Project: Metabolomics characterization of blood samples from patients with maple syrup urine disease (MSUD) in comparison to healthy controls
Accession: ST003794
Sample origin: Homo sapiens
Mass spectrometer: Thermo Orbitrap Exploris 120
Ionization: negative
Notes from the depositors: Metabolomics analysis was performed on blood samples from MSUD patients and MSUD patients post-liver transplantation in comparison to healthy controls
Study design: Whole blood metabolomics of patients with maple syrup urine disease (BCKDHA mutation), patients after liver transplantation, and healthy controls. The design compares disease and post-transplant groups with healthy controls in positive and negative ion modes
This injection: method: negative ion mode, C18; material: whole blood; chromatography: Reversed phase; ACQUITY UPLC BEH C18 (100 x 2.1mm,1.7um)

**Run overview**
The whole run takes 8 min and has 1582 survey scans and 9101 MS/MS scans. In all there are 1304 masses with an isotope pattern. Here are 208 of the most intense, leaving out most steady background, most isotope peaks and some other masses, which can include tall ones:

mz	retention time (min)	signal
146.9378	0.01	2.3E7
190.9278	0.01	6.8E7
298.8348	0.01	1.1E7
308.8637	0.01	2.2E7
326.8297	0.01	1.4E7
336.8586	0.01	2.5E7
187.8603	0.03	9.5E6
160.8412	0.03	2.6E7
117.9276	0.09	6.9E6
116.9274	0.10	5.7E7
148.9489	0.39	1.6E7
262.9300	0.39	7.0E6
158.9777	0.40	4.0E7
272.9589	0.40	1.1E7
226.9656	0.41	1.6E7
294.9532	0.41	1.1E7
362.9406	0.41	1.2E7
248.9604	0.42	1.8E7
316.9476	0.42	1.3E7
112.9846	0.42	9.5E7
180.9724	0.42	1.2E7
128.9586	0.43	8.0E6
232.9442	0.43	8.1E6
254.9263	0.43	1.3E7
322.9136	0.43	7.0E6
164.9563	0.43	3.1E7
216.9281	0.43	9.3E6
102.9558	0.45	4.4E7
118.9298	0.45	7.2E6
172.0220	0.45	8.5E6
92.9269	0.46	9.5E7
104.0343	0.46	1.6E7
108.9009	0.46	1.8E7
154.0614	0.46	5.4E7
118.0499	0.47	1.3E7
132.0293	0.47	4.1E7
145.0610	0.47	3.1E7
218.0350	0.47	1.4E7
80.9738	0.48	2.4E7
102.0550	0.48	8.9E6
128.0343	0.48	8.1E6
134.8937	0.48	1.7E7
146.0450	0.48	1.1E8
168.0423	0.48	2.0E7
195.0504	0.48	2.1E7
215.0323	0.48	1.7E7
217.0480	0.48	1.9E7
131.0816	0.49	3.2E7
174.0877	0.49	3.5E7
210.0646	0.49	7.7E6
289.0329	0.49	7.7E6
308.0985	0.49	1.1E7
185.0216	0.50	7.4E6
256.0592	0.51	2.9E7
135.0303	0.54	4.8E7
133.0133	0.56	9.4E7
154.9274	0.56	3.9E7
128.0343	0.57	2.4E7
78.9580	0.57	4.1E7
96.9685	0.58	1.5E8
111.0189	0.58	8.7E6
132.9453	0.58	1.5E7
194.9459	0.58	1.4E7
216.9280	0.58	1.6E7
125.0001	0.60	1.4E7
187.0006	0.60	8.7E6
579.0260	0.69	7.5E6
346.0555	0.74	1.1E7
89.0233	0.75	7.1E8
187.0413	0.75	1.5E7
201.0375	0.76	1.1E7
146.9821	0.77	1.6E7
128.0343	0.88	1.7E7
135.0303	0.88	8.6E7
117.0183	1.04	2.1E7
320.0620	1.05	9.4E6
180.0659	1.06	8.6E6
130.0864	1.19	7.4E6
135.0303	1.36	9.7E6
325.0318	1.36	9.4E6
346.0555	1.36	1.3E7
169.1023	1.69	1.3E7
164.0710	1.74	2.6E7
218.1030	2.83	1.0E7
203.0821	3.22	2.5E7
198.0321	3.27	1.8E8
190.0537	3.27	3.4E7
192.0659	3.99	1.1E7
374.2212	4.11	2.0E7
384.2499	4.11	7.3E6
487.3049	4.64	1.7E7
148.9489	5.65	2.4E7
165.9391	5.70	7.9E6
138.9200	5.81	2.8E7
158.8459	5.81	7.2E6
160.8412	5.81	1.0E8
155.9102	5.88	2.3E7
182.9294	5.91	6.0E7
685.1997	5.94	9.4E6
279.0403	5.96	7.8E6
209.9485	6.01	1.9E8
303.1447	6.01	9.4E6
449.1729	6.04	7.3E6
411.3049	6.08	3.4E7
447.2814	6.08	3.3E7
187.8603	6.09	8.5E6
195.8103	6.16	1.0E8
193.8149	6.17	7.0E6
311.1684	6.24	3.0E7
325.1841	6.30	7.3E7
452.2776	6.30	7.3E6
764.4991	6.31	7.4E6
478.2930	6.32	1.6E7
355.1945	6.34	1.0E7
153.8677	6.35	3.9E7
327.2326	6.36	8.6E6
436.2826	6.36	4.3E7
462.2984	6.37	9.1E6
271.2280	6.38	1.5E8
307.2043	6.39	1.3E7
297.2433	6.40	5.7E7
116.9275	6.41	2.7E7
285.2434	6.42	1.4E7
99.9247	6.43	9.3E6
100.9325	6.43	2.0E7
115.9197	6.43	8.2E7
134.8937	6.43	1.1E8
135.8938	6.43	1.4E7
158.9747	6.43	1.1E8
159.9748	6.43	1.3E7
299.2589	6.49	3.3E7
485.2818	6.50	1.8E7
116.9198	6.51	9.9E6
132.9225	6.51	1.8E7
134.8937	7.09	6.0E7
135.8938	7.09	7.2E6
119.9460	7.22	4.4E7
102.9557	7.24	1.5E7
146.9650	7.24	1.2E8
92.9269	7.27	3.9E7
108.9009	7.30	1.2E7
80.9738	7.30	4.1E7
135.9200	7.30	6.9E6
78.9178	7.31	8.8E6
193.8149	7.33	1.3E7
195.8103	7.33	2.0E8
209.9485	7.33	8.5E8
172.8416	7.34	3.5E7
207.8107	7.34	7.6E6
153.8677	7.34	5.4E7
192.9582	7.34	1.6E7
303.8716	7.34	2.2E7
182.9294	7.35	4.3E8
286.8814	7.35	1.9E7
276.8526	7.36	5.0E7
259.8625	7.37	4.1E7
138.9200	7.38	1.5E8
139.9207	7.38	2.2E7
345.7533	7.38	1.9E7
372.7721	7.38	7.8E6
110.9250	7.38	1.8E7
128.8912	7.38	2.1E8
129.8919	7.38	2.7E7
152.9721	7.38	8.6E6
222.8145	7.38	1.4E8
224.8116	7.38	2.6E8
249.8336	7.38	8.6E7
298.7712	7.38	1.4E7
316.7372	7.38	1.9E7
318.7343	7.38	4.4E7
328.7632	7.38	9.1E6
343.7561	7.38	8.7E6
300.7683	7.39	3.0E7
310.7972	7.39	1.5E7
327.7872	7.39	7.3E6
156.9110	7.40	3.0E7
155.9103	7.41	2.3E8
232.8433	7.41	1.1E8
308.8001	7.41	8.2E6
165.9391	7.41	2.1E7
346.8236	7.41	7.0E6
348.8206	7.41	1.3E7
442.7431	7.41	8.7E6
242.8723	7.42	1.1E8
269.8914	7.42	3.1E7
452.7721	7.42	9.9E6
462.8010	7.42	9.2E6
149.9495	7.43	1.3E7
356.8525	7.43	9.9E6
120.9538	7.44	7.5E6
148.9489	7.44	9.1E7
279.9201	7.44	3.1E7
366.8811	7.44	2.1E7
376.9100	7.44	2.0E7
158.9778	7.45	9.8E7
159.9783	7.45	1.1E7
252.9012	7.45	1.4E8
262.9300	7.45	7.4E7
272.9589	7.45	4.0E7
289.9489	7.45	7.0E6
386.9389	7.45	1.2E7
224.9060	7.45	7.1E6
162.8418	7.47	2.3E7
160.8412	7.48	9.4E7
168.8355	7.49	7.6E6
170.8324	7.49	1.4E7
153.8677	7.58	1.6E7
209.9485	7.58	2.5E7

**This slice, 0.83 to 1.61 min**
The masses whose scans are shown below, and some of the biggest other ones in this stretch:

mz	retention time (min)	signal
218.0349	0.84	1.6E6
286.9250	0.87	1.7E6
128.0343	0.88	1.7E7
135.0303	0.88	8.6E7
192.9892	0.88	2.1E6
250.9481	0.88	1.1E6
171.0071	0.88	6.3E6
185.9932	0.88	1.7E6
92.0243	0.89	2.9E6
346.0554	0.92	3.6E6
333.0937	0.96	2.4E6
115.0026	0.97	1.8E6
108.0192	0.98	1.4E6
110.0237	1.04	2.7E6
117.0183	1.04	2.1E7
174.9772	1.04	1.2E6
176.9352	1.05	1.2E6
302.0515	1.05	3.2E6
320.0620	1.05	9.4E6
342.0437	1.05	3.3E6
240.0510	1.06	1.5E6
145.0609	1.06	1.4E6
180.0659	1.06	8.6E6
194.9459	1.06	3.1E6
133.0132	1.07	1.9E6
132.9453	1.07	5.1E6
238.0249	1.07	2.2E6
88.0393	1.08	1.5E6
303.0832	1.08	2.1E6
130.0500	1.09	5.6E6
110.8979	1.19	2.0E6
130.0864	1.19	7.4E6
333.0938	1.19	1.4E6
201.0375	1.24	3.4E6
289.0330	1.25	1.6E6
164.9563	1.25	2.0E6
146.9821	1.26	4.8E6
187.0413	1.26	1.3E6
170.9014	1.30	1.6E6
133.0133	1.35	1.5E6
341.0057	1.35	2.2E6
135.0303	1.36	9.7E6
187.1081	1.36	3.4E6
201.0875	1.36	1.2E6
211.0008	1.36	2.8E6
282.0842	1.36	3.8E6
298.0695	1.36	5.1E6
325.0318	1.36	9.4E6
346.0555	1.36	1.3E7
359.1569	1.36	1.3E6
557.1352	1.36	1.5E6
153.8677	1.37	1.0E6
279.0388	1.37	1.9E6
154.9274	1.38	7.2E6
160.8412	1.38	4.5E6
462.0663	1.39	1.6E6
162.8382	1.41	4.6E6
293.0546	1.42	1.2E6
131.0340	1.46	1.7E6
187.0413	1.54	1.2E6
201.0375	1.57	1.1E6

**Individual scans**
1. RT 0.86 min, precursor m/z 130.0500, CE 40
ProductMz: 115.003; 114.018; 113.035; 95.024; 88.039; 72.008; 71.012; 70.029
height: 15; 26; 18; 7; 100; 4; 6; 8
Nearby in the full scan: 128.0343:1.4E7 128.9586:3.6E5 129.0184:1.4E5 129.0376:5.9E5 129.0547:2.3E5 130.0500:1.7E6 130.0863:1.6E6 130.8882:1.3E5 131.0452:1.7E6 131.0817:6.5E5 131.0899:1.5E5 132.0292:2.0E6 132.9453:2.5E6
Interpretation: Likely formula C5H9NO3 ([M-H]-, ion C5H8NO3-). The spectrum may be mixed.
Chance of each structure for C5H9NO3 [M-H]-: N-acetylalanine, CC(=O)NC(C)C(=O)O 0.45 | 2-(1-hydroxyethenylamino)propanoic acid, C=C(O)NC(C)C(=O)O 0.04 | not listed 0.51
Peak assignments: m/z 114.018 C4H4NO3- loss of CH4 | m/z 88.039 C3H6NO2- loss of C2H2O | m/z 72.008 C2H2NO2- loss of C3H6O | m/z 70.029 C3H4NO- loss of C2H4O2

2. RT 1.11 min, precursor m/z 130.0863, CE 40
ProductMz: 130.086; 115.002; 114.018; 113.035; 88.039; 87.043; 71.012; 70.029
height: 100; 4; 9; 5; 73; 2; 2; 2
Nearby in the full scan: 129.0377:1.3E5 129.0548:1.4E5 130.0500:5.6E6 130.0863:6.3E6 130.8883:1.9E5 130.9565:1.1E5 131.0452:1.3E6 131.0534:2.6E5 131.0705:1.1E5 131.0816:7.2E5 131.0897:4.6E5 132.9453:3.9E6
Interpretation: Composition C6H12NO2-; not identified further.
Peak assignments: m/z 130.086 precursor | m/z 88.039 C3H6NO2- loss of C3H6

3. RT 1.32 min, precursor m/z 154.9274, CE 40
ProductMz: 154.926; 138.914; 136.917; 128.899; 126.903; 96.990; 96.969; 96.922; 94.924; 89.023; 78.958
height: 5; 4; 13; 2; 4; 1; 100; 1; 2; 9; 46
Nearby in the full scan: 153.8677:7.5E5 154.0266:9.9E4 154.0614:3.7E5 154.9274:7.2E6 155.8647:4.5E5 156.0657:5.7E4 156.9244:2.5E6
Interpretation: Likely inorganic or metal-containing ion.

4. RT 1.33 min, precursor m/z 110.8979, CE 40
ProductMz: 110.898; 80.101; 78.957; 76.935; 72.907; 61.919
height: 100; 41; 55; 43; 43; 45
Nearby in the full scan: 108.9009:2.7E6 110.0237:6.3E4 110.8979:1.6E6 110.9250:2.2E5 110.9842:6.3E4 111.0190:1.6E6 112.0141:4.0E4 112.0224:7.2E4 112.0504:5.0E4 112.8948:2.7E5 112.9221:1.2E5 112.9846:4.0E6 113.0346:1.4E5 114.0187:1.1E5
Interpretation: Likely inorganic or metal-containing ion. The spectrum may be mixed.

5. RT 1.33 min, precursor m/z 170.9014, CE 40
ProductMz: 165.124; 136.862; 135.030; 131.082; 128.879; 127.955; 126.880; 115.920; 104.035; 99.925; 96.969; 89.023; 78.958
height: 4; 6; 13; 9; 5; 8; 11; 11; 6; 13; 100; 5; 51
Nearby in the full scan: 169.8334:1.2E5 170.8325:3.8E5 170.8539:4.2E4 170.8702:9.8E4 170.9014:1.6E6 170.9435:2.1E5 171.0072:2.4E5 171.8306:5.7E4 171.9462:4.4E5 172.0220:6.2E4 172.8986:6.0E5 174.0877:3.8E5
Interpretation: Likely inorganic or metal-containing ion.

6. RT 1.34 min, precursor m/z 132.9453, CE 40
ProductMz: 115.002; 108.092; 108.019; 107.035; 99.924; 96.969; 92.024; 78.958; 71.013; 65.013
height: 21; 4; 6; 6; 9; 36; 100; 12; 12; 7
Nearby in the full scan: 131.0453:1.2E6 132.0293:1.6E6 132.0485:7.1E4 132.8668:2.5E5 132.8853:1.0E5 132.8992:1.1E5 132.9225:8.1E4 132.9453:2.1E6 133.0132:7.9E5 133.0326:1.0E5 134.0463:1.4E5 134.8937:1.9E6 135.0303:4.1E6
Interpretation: Mass differences fit HCl to 96.969.

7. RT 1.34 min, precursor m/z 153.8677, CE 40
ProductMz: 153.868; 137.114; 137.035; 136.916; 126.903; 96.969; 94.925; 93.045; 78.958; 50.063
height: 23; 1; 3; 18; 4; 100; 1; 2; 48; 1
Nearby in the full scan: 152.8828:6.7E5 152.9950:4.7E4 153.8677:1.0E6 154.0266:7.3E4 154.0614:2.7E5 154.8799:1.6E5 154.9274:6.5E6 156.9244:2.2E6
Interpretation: Likely inorganic or metal-containing ion.

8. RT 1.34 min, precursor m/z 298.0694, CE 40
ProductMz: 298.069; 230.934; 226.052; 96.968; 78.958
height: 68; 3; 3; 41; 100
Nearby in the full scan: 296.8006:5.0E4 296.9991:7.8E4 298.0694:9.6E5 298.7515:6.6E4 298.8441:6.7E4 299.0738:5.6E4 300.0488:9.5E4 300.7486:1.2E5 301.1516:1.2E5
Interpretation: Likely formula C9H18NO8P ([M-H]-, ion C9H17NO8P-).
Chance of each structure for C9H18NO8P [M-H]-: Phosphopantothenic acid, CC(C)(COP(=O)(O)O)C(O)C(=O)NCCC(=O)O 0.37 | CC(NC(=O)C(O)C(C)(C)COP(=O)(O)O)C(=O)O 0.07 | CC(=O)NC1C(O)CC(COP(=O)(O)O)C(O)C1O 0.06 | not listed 0.50
Peak assignments: m/z 298.069 precursor | m/z 96.968 H2O4P- | m/z 78.958 O3P-

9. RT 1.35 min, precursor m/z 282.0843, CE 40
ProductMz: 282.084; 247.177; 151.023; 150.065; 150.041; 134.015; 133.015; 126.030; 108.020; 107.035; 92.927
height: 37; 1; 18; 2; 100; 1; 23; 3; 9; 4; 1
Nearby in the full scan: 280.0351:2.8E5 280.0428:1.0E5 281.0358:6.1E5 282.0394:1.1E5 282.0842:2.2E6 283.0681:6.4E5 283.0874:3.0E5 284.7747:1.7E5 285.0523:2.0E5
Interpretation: [M-H]- of Guanosine (C10H13N5O5); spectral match. N=c1nc(O)c2ncn(C3OC(CO)C(O)C3O)c2[nH]1. Class: Nucleosides, nucleotides, and analogues / Purine nucleosides.
Peak assignments: m/z 282.084 precursor | m/z 150.041 C5H4N5O- from *n1cnc2c(O)nc(=N)[nH]c21 | m/z 126.030 C4H4N3O2- loss of C6H8N2O3 | m/z 108.020 C4H2N3O- loss of C6H10N2O4

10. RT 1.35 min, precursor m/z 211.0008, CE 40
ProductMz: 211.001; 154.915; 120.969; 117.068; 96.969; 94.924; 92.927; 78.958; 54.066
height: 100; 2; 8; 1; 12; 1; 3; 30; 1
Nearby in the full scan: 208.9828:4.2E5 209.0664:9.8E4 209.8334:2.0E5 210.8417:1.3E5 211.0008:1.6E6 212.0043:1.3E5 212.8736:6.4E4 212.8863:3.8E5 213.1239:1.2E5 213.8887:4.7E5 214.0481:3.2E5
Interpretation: Best ion formula, uncertain: C5H8O7P-.
Peak assignments: m/z 211.001 precursor | m/z 120.969 C2H2O4P- loss of C3H6O3 | m/z 96.969 H2O4P- loss of C5H6O3 | m/z 78.958 O3P- loss of C5H8O4

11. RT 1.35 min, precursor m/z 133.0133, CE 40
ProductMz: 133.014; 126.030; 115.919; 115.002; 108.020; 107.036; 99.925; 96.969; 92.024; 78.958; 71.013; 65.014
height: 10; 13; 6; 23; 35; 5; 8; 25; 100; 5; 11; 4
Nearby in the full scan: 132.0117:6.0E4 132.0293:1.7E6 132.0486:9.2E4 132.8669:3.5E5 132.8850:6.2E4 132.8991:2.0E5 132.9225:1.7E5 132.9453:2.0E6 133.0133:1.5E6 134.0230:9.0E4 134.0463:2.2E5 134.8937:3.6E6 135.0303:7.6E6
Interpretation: Unknown. The spectrum may be mixed.

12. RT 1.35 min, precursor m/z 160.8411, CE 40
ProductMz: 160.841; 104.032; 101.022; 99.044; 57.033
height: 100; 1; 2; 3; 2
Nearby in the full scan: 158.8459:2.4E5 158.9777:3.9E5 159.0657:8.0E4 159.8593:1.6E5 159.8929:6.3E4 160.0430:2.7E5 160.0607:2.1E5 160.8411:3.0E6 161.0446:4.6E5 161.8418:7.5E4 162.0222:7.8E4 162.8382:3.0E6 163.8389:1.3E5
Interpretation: Likely inorganic or metal-containing ion. A better scan would help confirm this.

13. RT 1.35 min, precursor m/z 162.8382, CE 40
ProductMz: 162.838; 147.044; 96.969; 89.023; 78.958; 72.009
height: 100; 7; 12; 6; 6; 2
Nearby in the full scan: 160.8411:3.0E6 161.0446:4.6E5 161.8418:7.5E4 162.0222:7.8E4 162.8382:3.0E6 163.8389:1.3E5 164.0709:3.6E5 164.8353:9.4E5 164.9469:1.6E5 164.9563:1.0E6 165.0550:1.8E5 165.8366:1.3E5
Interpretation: Unknown.

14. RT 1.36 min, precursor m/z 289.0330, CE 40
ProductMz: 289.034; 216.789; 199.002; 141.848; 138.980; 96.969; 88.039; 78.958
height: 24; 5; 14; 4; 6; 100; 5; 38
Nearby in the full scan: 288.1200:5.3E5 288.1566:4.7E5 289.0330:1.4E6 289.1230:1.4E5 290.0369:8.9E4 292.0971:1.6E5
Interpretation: Tentatively Sedoheptulose 7-phosphate, O=C(CO)C(O)C(O)C(O)C(O)COP(=O)(O)O (C7H15O10P, [M-H]-). Class: Organooxygen compounds.
Chance of each structure for C7H15O10P [M-H]-: Sedoheptulose 7-phosphate, O=C(CO)C(O)C(O)C(O)C(O)COP(=O)(O)O 0.55 | O=P(O)(O)OCC1OC(O)(CO)C(O)C(O)C1O 0.05 | not listed 0.40
Peak assignments: m/z 289.034 precursor | m/z 138.980 C2H4O5P- loss of C5H10O5 | m/z 96.969 H2O4P- loss of C7H12O6 | m/z 78.958 O3P-

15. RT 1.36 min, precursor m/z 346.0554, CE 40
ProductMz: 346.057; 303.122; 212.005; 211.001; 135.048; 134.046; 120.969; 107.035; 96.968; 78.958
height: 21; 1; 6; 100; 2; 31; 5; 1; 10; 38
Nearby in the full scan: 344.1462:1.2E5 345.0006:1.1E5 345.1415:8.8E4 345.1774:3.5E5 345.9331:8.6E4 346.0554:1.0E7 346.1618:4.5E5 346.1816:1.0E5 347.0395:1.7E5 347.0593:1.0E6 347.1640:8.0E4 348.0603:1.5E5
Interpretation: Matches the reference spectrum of 3'-AMP. Formula C10H14N5O7P, ion [M-H]-, structure Nc1ncnc2c1ncn2C1OC(CO)C(OP(=O)(O)O)C1O. (Nucleosides, nucleotides, and analogues > Ribonucleoside 3'-phosphates).
Peak assignments: m/z 346.057 precursor | m/z 211.001 C6H4N4O3P- loss of C4H9NO4 | m/z 134.046 C5H4N5- deprotonated adenine | m/z 120.969 C2H2O4P- | m/z 96.968 H2O4P- dihydrogen phosphate | m/z 78.958 O3P- metaphosphate

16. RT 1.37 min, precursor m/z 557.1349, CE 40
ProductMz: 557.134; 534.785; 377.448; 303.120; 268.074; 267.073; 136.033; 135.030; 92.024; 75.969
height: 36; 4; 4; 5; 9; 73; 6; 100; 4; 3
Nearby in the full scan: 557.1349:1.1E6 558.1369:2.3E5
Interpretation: Composition C20H22N8NaO10-; not identified further. Another ion of the same compound would help confirm this.
Peak assignments: m/z 557.134 precursor | m/z 135.030 C5H3N4O-

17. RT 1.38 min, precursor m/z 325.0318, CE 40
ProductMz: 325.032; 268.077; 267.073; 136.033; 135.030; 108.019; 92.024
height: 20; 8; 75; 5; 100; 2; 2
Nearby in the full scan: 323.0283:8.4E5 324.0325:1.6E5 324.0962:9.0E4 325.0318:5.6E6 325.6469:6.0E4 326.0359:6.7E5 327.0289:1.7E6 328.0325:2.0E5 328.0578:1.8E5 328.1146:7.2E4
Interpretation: Composition C10H11ClN4NaO5-; not identified further. Another ion of the same compound would help confirm this.
Peak assignments: m/z 325.032 precursor | m/z 135.030 C5H3N4O- loss of C5H8ClNaO4

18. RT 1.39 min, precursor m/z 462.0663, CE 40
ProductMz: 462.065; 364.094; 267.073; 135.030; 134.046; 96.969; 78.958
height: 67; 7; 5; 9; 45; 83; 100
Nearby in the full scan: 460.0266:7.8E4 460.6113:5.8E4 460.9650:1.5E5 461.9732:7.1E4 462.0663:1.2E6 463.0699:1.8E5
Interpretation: C14H18N5O11P, seen as [M-H]-; assigned to N(6)-(1,2-dicarboxyethyl)-AMP, O=C(O)CC(Nc1ncnc2c1ncn2C1OC(COP(=O)(O)O)C(O)C1O)C(=O)O. Class: Purine nucleotides.
Chance of each structure for C14H18N5O11P [M-H]-: N(6)-(1,2-dicarboxyethyl)-AMP, O=C(O)CC(Nc1ncnc2c1ncn2C1OC(COP(=O)(O)O)C(O)C1O)C(=O)O 0.90 | not listed 0.10
Peak assignments: m/z 462.065 precursor | m/z 135.030 C5H3N4O- | m/z 134.046 C5H4N5- deprotonated adenine | m/z 96.969 H2O4P- dihydrogen phosphate | m/z 78.958 O3P- metaphosphate

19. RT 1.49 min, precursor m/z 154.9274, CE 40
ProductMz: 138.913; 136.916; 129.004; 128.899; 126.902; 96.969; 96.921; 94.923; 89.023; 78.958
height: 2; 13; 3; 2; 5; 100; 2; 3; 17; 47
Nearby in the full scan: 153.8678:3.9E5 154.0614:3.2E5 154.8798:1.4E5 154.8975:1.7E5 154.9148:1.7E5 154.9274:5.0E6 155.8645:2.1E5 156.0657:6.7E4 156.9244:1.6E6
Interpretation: Likely inorganic or metal-containing ion.

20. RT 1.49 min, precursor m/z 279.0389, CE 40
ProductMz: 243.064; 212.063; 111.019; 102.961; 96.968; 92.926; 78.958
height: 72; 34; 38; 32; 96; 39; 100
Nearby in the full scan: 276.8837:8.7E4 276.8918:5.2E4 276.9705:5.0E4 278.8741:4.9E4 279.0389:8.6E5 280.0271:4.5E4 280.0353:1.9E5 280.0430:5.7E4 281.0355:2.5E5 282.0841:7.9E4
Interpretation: Likely inorganic or metal-containing ion.

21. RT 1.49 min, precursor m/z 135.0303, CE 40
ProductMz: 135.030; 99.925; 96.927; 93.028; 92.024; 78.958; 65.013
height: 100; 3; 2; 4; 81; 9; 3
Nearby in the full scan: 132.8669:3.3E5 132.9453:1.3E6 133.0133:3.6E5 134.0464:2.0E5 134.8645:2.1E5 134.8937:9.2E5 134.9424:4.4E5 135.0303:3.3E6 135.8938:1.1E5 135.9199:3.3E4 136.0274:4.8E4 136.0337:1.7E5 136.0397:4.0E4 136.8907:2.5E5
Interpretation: Appears at about the same time as scan 17, which has this ion among its fragments, so it may be a piece formed before the scan. Without that clue: Composition C5H3N4O-; not identified further. A better scan would help confirm this.
Peak assignments: m/z 135.030 precursor | m/z 92.024 C4H2N3- loss of HNCO | m/z 65.013 C3HN2- loss of C2H2N2O

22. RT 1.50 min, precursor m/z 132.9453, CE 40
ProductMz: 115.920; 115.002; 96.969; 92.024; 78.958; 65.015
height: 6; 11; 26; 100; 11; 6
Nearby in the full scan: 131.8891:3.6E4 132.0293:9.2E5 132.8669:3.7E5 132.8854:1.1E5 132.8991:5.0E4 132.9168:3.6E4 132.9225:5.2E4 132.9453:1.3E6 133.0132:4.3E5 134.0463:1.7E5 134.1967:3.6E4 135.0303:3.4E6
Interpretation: Mass differences fit HCl to 96.969.

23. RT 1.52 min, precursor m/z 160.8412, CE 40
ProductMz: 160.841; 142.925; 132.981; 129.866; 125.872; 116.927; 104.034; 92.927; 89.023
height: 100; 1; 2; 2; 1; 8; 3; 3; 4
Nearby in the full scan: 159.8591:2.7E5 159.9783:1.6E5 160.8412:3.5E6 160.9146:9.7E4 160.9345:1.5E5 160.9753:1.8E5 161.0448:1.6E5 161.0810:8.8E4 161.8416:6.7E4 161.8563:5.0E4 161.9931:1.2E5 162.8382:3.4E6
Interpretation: Likely inorganic or metal-containing ion.

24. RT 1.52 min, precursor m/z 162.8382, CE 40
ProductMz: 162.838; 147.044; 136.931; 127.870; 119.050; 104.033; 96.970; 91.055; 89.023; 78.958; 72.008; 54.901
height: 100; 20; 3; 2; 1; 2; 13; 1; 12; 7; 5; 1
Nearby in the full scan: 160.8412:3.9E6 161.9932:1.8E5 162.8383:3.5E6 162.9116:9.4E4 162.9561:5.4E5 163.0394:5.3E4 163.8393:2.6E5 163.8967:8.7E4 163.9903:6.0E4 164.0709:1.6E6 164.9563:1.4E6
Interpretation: No annotation.

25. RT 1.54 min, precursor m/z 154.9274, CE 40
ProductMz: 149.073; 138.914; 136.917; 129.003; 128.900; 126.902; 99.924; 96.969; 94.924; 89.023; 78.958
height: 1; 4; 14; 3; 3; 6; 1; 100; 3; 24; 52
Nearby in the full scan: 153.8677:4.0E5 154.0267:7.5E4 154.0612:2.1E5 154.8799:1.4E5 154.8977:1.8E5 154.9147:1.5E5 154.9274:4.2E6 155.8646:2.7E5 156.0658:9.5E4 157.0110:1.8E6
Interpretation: Likely inorganic or metal-containing ion.

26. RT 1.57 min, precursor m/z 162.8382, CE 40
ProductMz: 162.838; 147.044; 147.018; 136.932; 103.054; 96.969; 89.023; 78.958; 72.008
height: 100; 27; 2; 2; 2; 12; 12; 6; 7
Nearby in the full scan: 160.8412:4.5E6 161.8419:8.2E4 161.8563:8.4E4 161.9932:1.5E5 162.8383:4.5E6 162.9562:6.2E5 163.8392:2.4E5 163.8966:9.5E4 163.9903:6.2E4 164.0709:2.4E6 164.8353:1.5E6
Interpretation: Unassigned.

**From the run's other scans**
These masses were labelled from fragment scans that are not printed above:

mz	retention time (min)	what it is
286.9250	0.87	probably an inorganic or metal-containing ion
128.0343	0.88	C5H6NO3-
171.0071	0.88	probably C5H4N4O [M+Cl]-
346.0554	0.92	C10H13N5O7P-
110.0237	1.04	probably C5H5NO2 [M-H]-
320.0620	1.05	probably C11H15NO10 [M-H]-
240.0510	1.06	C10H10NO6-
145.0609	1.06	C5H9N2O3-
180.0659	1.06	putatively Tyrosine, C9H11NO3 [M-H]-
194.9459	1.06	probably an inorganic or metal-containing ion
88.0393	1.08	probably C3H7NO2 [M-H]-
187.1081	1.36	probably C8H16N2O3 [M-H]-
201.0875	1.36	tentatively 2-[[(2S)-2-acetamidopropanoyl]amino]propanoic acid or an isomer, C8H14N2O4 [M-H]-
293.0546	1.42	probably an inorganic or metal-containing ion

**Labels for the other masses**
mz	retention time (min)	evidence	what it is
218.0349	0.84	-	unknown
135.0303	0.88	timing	probably [M-H]- of the molecule that gives 171.0071 (C5H4N4O)
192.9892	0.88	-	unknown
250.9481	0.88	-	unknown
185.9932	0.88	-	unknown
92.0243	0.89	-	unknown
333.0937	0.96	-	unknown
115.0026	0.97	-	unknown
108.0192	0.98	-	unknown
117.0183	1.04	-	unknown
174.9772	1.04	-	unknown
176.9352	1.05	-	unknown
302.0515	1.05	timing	probably [M-H-H2O]- of the molecule that gives 320.0620 (C11H15NO10)
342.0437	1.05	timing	probably [M+Na-2H]- of the molecule that gives 320.0620 (C11H15NO10)
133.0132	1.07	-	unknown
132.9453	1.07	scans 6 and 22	unknown
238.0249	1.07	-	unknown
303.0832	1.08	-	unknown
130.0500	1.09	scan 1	probably C5H9NO3 [M-H]- (the spectrum may be mixed)
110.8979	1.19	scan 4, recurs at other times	probably an inorganic or metal-containing ion (perhaps background, or a peak's tail)
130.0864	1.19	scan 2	C6H12NO2-
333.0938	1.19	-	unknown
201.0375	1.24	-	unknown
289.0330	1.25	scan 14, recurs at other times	tentatively Sedoheptulose 7-phosphate, C7H15O10P [M-H]- (perhaps background, or a peak's tail)
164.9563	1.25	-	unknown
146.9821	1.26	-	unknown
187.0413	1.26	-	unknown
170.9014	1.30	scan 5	probably an inorganic or metal-containing ion
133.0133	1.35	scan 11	unknown
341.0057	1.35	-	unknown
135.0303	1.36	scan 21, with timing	C5H3N4O-, probably an in-source fragment of the molecule that gives 325.0318 (C10H11ClN4NaO5-)
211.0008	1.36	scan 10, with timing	C5H8O7P-, probably an in-source fragment of the molecule that gives 346.0555 (putatively 3'-AMP)
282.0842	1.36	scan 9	putatively Guanosine, C10H13N5O5 [M-H]-
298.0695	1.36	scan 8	probably C9H18NO8P [M-H]-
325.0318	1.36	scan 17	probably C10H11ClN4NaO5-
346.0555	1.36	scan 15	putatively 3'-AMP, C10H14N5O7P [M-H]-
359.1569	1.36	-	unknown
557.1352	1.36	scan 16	probably C20H22N8NaO10-
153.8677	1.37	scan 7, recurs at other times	probably an inorganic or metal-containing ion (perhaps background, or a peak's tail)
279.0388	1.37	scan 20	probably an inorganic or metal-containing ion
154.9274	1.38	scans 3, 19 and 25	probably an inorganic or metal-containing ion
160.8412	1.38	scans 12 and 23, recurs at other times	probably an inorganic or metal-containing ion (perhaps background, or a peak's tail)
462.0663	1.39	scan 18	N(6)-(1,2-dicarboxyethyl)-AMP, C14H18N5O11P [M-H]-
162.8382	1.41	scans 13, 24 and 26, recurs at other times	unknown (perhaps background, or a peak's tail)
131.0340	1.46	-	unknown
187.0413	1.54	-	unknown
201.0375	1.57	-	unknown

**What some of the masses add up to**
- At 0.88 min, 2 masses probably come from one molecule, C5H4N4O: 171.0071 [M+Cl]- and 135.0303 [M-H]-.
- At 1.05 min, 3 masses probably come from one molecule, C11H15NO10: 320.0620 [M-H]-, 342.0437 [M+Na-2H]- and 302.0515 [M-H-H2O]-.
- At 1.36 min, 2 masses probably come from one molecule, putatively 3'-AMP (C10H14N5O7P): 346.0555 [M-H]- and 211.0008 fragment.